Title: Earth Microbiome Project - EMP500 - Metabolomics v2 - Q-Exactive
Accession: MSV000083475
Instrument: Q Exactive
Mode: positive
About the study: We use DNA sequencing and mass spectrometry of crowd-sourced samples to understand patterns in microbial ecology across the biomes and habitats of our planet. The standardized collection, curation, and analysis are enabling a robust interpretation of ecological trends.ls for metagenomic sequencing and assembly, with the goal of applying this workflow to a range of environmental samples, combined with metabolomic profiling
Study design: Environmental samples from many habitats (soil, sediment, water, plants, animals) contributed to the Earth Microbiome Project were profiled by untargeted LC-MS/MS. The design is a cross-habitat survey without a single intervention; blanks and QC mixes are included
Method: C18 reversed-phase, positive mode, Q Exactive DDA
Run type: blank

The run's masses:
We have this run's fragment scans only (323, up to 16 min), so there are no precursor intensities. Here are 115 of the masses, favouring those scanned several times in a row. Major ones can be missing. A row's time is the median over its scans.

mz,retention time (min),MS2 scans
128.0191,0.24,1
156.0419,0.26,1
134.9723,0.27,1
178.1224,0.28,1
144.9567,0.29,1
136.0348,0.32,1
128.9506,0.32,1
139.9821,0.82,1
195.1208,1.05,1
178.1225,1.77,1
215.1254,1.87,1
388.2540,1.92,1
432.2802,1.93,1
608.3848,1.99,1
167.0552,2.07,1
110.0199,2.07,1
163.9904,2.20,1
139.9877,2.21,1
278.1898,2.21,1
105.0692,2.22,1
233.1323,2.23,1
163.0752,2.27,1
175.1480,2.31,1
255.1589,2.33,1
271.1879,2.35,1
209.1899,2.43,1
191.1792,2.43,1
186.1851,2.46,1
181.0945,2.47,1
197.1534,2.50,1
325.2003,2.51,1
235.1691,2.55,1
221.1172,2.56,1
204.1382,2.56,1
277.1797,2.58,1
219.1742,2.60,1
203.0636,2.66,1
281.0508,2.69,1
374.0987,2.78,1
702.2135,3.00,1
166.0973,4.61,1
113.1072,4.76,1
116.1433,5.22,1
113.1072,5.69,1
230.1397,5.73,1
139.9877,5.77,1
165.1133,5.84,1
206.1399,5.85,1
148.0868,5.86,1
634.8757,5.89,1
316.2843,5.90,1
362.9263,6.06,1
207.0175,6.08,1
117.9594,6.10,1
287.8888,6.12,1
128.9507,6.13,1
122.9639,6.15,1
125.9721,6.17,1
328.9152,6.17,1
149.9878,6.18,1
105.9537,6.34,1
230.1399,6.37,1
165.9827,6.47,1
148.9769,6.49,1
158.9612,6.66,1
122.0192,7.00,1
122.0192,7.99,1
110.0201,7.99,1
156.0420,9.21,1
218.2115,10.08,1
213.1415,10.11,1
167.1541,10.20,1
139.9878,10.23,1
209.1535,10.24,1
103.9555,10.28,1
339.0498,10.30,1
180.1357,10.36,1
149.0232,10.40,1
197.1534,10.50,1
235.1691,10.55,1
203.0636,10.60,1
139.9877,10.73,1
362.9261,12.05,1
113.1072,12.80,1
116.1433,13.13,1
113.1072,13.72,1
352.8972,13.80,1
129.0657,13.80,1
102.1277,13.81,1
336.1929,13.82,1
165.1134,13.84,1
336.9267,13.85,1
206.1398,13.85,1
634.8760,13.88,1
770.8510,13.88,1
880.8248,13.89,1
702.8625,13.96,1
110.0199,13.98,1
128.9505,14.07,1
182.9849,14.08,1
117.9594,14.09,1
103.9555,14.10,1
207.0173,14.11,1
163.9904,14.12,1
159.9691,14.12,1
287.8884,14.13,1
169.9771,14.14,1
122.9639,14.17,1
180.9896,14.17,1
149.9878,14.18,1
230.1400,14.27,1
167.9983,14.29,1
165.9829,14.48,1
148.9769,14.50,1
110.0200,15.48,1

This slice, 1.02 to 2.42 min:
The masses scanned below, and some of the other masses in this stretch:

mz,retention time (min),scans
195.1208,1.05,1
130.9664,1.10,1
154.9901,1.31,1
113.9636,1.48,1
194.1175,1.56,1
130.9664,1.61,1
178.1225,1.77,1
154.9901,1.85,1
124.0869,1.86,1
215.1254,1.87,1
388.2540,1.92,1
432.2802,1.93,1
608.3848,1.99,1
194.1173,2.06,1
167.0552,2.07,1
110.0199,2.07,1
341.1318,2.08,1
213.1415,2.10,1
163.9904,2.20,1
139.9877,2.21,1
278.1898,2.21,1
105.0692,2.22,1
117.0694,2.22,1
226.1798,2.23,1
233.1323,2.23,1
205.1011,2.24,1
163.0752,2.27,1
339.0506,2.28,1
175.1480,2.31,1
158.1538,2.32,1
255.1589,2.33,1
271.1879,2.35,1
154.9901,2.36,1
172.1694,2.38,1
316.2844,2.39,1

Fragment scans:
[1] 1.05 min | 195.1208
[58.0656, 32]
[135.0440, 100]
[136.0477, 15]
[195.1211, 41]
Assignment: Tentatively (4-carboxyphenyl)methyl-trimethylazanium, C[N+](C)(C)Cc1ccc(C(=O)O)cc1 (C11H16NO2, [M]+). The selected precursor is its M+1 isotope peak. Confidence 0.53.

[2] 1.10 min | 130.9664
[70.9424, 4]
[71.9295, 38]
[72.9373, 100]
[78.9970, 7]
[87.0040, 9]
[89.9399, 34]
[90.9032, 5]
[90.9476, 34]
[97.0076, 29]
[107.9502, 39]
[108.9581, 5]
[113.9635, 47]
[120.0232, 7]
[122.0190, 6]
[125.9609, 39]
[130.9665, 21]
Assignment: Likely inorganic or metal-containing ion. Confidence 0.80.

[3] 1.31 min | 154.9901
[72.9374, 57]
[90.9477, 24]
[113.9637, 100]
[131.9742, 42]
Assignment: Likely inorganic or metal-containing ion. Confidence 0.80.

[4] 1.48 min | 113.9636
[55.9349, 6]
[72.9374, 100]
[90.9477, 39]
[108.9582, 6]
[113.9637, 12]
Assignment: Likely inorganic or metal-containing ion. Confidence 0.80.

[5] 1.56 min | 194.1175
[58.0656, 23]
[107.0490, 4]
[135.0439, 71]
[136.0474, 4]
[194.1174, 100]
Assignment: [M]+ of C11H16NO2; a weak lead is (4-carboxyphenyl)methyl-trimethylazanium, C[N+](C)(C)Cc1ccc(C(=O)O)cc1 or something close to it. Confidence 0.52.
Possible structures for C11H16NO2 [M]+ (probability):
- (4-carboxyphenyl)methyl-trimethylazanium, C[N+](C)(C)Cc1ccc(C(=O)O)cc1: 35%
- (3-carboxyphenyl)methyl-trimethylazanium, C[N+](C)(C)Cc1cccc(C(=O)O)c1: 6%
- something else: 59%
Peaks:
- m/z 194.1174 precursor
- m/z 135.0439 C8H7O2+
- m/z 107.0490 C7H7O+
- m/z 58.0656 C3H8N+

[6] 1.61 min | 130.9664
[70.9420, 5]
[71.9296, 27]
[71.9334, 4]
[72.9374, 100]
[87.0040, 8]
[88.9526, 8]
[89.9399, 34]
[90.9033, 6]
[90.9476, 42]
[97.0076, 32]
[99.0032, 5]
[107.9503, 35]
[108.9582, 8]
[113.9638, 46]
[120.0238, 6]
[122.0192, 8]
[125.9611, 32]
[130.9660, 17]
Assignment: Likely inorganic or metal-containing ion. Confidence 0.80.

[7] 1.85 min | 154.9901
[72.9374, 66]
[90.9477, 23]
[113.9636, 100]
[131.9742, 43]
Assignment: Likely inorganic or metal-containing ion. Confidence 0.80.

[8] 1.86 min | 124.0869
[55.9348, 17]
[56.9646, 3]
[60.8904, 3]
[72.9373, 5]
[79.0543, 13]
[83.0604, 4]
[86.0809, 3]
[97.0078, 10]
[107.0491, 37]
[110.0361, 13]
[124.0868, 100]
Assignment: Ion formula C6H10N3+; adduct and structure open. A better scan would help confirm this.

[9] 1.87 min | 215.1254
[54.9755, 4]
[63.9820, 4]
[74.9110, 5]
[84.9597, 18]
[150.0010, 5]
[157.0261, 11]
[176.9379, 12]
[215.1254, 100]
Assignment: Likely inorganic or metal-containing ion. A better scan would help confirm this. Confidence 0.78.

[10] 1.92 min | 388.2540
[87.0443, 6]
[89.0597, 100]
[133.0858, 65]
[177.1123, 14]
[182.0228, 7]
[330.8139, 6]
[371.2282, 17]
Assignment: [M+NH4]+ of C16H34O9, probably Octaethylene glycol, OCCOCCOCCOCCOCCOCCOCCOCCO. Confidence 0.90. Likely class: Organooxygen compounds.
Possible structures for C16H34O9 [M+NH4]+ (probability):
- Octaethylene glycol, OCCOCCOCCOCCOCCOCCOCCOCCO: 90%
- something else: 10%
Peaks:
- m/z 371.2282 C16H35O9+
- m/z 177.1123 C8H17O4+ (*CCOCCOCCOCCO)
- m/z 133.0858 C6H13O3+ (*CCOCCOCCO)
- m/z 89.0597 C4H9O2+ (*CCOCCO)
- m/z 87.0443 C4H7O2+

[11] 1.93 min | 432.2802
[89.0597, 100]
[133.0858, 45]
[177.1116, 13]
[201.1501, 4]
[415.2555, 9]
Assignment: [M+NH4]+ of C18H38O10, probably Nonaethylene glycol, OCCOCCOCCOCCOCCOCCOCCOCCOCCO. Confidence 0.87. Likely class: Organooxygen compounds.
Possible structures for C18H38O10 [M+NH4]+ (probability):
- Nonaethylene glycol, OCCOCCOCCOCCOCCOCCOCCOCCOCCO: 87%
- something else: 13%
Peaks:
- m/z 177.1116 C8H17O4+ (*CCOCCOCCOCCO)
- m/z 133.0858 C6H13O3+ (*CCOCCOCCO)
- m/z 89.0597 C4H9O2+ (*CCOCCO)

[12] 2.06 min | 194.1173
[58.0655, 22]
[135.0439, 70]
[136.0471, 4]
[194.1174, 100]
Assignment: [M]+ of C11H16NO2; a weak lead is (4-carboxyphenyl)methyl-trimethylazanium, C[N+](C)(C)Cc1ccc(C(=O)O)cc1 or something close to it. Confidence 0.52.
Possible structures for C11H16NO2 [M]+ (probability):
- (4-carboxyphenyl)methyl-trimethylazanium, C[N+](C)(C)Cc1ccc(C(=O)O)cc1: 35%
- (3-carboxyphenyl)methyl-trimethylazanium, C[N+](C)(C)Cc1cccc(C(=O)O)c1: 6%
- something else: 59%
Peaks:
- m/z 194.1174 precursor
- m/z 135.0439 C8H7O2+
- m/z 58.0655 C3H8N+

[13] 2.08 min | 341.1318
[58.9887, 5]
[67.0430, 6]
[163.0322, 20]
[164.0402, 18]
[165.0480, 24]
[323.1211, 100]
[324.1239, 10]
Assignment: Ion formula probably C19H21N2O2S+. Confidence 0.56.
Peaks:
- m/z 323.1211 C19H19N2OS+
- m/z 165.0480 C8H9N2S+
- m/z 164.0402 C8H8N2S+•
- m/z 163.0322 C8H7N2S+

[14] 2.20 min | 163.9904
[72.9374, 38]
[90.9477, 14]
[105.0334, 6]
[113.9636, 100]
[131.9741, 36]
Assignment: Likely inorganic or metal-containing ion. Confidence 0.80.

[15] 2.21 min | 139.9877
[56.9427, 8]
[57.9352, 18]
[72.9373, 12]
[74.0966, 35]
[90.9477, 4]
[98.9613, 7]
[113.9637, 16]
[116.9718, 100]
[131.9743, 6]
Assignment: Likely inorganic or metal-containing ion. Confidence 0.80.

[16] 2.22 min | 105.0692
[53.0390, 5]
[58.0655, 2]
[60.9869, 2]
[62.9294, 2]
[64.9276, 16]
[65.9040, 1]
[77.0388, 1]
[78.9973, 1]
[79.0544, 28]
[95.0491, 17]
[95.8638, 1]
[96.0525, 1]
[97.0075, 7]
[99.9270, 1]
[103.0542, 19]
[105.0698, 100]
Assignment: Formula: undetermined. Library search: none.

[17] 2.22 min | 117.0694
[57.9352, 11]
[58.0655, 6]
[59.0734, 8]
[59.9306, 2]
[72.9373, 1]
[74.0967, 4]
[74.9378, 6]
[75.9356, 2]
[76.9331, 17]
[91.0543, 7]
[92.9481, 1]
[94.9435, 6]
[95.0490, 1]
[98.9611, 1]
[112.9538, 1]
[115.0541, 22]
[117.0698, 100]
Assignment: Ion formula C9H9+; adduct and structure open. A better scan would help confirm this.

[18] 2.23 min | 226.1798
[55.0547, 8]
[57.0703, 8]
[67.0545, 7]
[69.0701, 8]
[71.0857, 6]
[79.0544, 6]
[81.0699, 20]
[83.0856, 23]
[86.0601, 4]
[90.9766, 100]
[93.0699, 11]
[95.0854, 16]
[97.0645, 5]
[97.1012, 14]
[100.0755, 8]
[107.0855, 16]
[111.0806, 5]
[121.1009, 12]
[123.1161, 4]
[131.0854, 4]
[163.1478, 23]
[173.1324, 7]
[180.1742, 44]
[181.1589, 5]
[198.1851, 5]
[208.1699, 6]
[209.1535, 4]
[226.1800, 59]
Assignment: Ion formula probably C13H24NO2+. Confidence 0.88.
Peaks:
- m/z 226.1800 precursor
- m/z 209.1535 C13H21O2+
- m/z 208.1699 C13H22NO+
- m/z 198.1851 C12H24NO+
- m/z 181.1589 C12H21O+
- m/z 180.1742 C12H22N+
- m/z 173.1324 C13H17+
- m/z 163.1478 C12H19+
- m/z 131.0854 C10H11+
- m/z 123.1161 C9H15+
- m/z 121.1009 C9H13+
- m/z 111.0806 C7H11O+
- m/z 107.0855 C8H11+
- m/z 100.0755 C5H10NO+
- m/z 97.1012 C7H13+
- m/z 97.0645 C6H9O+
- m/z 95.0854 C7H11+
- m/z 93.0699 C7H9+
- m/z 86.0601 C4H8NO+
- m/z 83.0856 C6H11+
- m/z 81.0699 C6H9+
- m/z 79.0544 C6H7+
- m/z 71.0857 C5H11+
- m/z 69.0701 C5H9+
- m/z 67.0545 C5H7+
- m/z 57.0703 C4H9+
- m/z 55.0547 C4H7+

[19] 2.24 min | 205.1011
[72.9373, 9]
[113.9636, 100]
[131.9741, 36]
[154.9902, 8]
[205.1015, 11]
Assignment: Ion formula C16H13+; adduct and structure open. Possibly formed in the source. Some main peaks are unassigned, so the spectrum may be mixed.

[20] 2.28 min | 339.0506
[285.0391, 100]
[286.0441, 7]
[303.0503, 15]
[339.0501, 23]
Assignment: Ion formula probably C18H11O7+. Confidence 0.78.
Peaks:
- m/z 339.0501 precursor
- m/z 285.0391 C15H9O6+

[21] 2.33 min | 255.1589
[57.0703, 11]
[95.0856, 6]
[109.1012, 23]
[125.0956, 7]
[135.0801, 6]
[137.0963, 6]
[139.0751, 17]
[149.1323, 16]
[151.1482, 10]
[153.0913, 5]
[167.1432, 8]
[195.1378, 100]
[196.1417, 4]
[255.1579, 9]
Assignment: C14H23O4+; most likely C14H22O4 as [M+H]+. No structure assigned. Confidence 0.90.
Peaks:
- m/z 255.1579 precursor
- m/z 195.1378 C12H19O2+
- m/z 167.1432 C11H19O+
- m/z 153.0913 C9H13O2+
- m/z 151.1482 C11H19+
- m/z 149.1323 C11H17+
- m/z 139.0751 C8H11O2+
- m/z 137.0963 C9H13O+
- m/z 135.0801 C9H11O+
- m/z 125.0956 C8H13O+
- m/z 109.1012 C8H13+
- m/z 95.0856 C7H11+
- m/z 57.0703 C4H9+

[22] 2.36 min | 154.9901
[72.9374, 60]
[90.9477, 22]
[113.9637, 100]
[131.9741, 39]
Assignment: Likely inorganic or metal-containing ion. Confidence 0.80.

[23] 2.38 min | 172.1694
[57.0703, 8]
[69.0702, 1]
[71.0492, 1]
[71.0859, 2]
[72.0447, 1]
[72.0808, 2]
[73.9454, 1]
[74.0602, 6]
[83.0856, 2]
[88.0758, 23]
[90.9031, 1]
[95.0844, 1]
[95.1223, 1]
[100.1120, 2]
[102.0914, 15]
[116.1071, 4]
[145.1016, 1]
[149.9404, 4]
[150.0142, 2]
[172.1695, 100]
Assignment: [M+H]+ of C10H21NO, probably Decanamide, CCCCCCCCCC(N)=O. Confidence 0.72. Likely class: Fatty Acyls.
Possible structures for C10H21NO [M+H]+ (probability):
- Decanamide, CCCCCCCCCC(N)=O: 72%
- something else: 28%
Peaks:
- m/z 172.1695 precursor
- m/z 116.1071 C6H14NO+ (*CCCCCC(N)=O)
- m/z 102.0914 C5H12NO+ (*CCCCC(N)=O)
- m/z 100.1120 C6H14N+
- m/z 88.0758 C4H10NO+ (*CCCC(N)=O)
- m/z 83.0856 C6H11+
- m/z 74.0602 C3H8NO+
- m/z 72.0808 C4H10N+
- m/z 72.0447 C3H6NO+
- m/z 71.0859 C5H11+ (*CCCCC)
- m/z 71.0492 C4H7O+
- m/z 69.0702 C5H9+
- m/z 57.0703 C4H9+ (*CCCC)

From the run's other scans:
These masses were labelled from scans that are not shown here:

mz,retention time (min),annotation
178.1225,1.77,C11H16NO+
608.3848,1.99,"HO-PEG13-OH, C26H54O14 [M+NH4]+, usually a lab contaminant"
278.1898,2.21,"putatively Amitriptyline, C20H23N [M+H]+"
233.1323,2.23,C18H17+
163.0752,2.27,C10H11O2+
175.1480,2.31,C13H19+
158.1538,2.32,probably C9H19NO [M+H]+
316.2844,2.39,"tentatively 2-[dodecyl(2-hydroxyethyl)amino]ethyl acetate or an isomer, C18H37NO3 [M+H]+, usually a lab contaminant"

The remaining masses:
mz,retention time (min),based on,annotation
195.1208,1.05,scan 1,perhaps an isotope peak of C11H16NO2+
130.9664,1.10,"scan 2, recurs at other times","probably an inorganic or metal-containing ion (perhaps background, or a peak's tail)"
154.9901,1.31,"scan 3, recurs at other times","probably an inorganic or metal-containing ion (perhaps background, or a peak's tail)"
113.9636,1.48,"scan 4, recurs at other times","probably an inorganic or metal-containing ion (perhaps background, or a peak's tail)"
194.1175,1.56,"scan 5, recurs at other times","tentatively (4-carboxyphenyl)methyl-trimethylazanium or an isomer, C11H16NO2 [M]+, usually a lab contaminant (perhaps background, or a peak's tail)"
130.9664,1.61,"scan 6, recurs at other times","probably an inorganic or metal-containing ion (perhaps background, or a peak's tail)"
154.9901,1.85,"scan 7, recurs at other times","probably an inorganic or metal-containing ion (perhaps background, or a peak's tail)"
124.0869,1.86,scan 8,probably C6H10N3+
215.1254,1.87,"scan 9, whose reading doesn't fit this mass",unknown
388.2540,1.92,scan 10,"likely Octaethylene glycol, C16H34O9 [M+NH4]+, usually a lab contaminant"
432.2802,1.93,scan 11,"likely Nonaethylene glycol, C18H38O10 [M+NH4]+, usually a lab contaminant"
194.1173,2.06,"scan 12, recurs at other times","tentatively (4-carboxyphenyl)methyl-trimethylazanium or an isomer, C11H16NO2 [M]+, usually a lab contaminant (perhaps background, or a peak's tail)"
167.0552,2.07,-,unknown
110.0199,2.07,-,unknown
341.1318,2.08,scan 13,tentatively C19H21N2O2S+
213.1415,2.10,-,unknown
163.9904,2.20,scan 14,probably an inorganic or metal-containing ion
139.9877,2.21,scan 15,probably an inorganic or metal-containing ion
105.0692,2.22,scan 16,unknown
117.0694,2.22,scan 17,probably C9H9+
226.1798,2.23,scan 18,tentatively C13H24NO2+
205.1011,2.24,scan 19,probably C16H13+ (the spectrum may be mixed)
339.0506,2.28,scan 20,tentatively C18H11O7+
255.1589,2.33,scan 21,probably C14H22O4 [M+H]+
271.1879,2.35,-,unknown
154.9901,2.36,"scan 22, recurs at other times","probably an inorganic or metal-containing ion (perhaps background, or a peak's tail)"
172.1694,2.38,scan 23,"likely Decanamide, C10H21NO [M+H]+"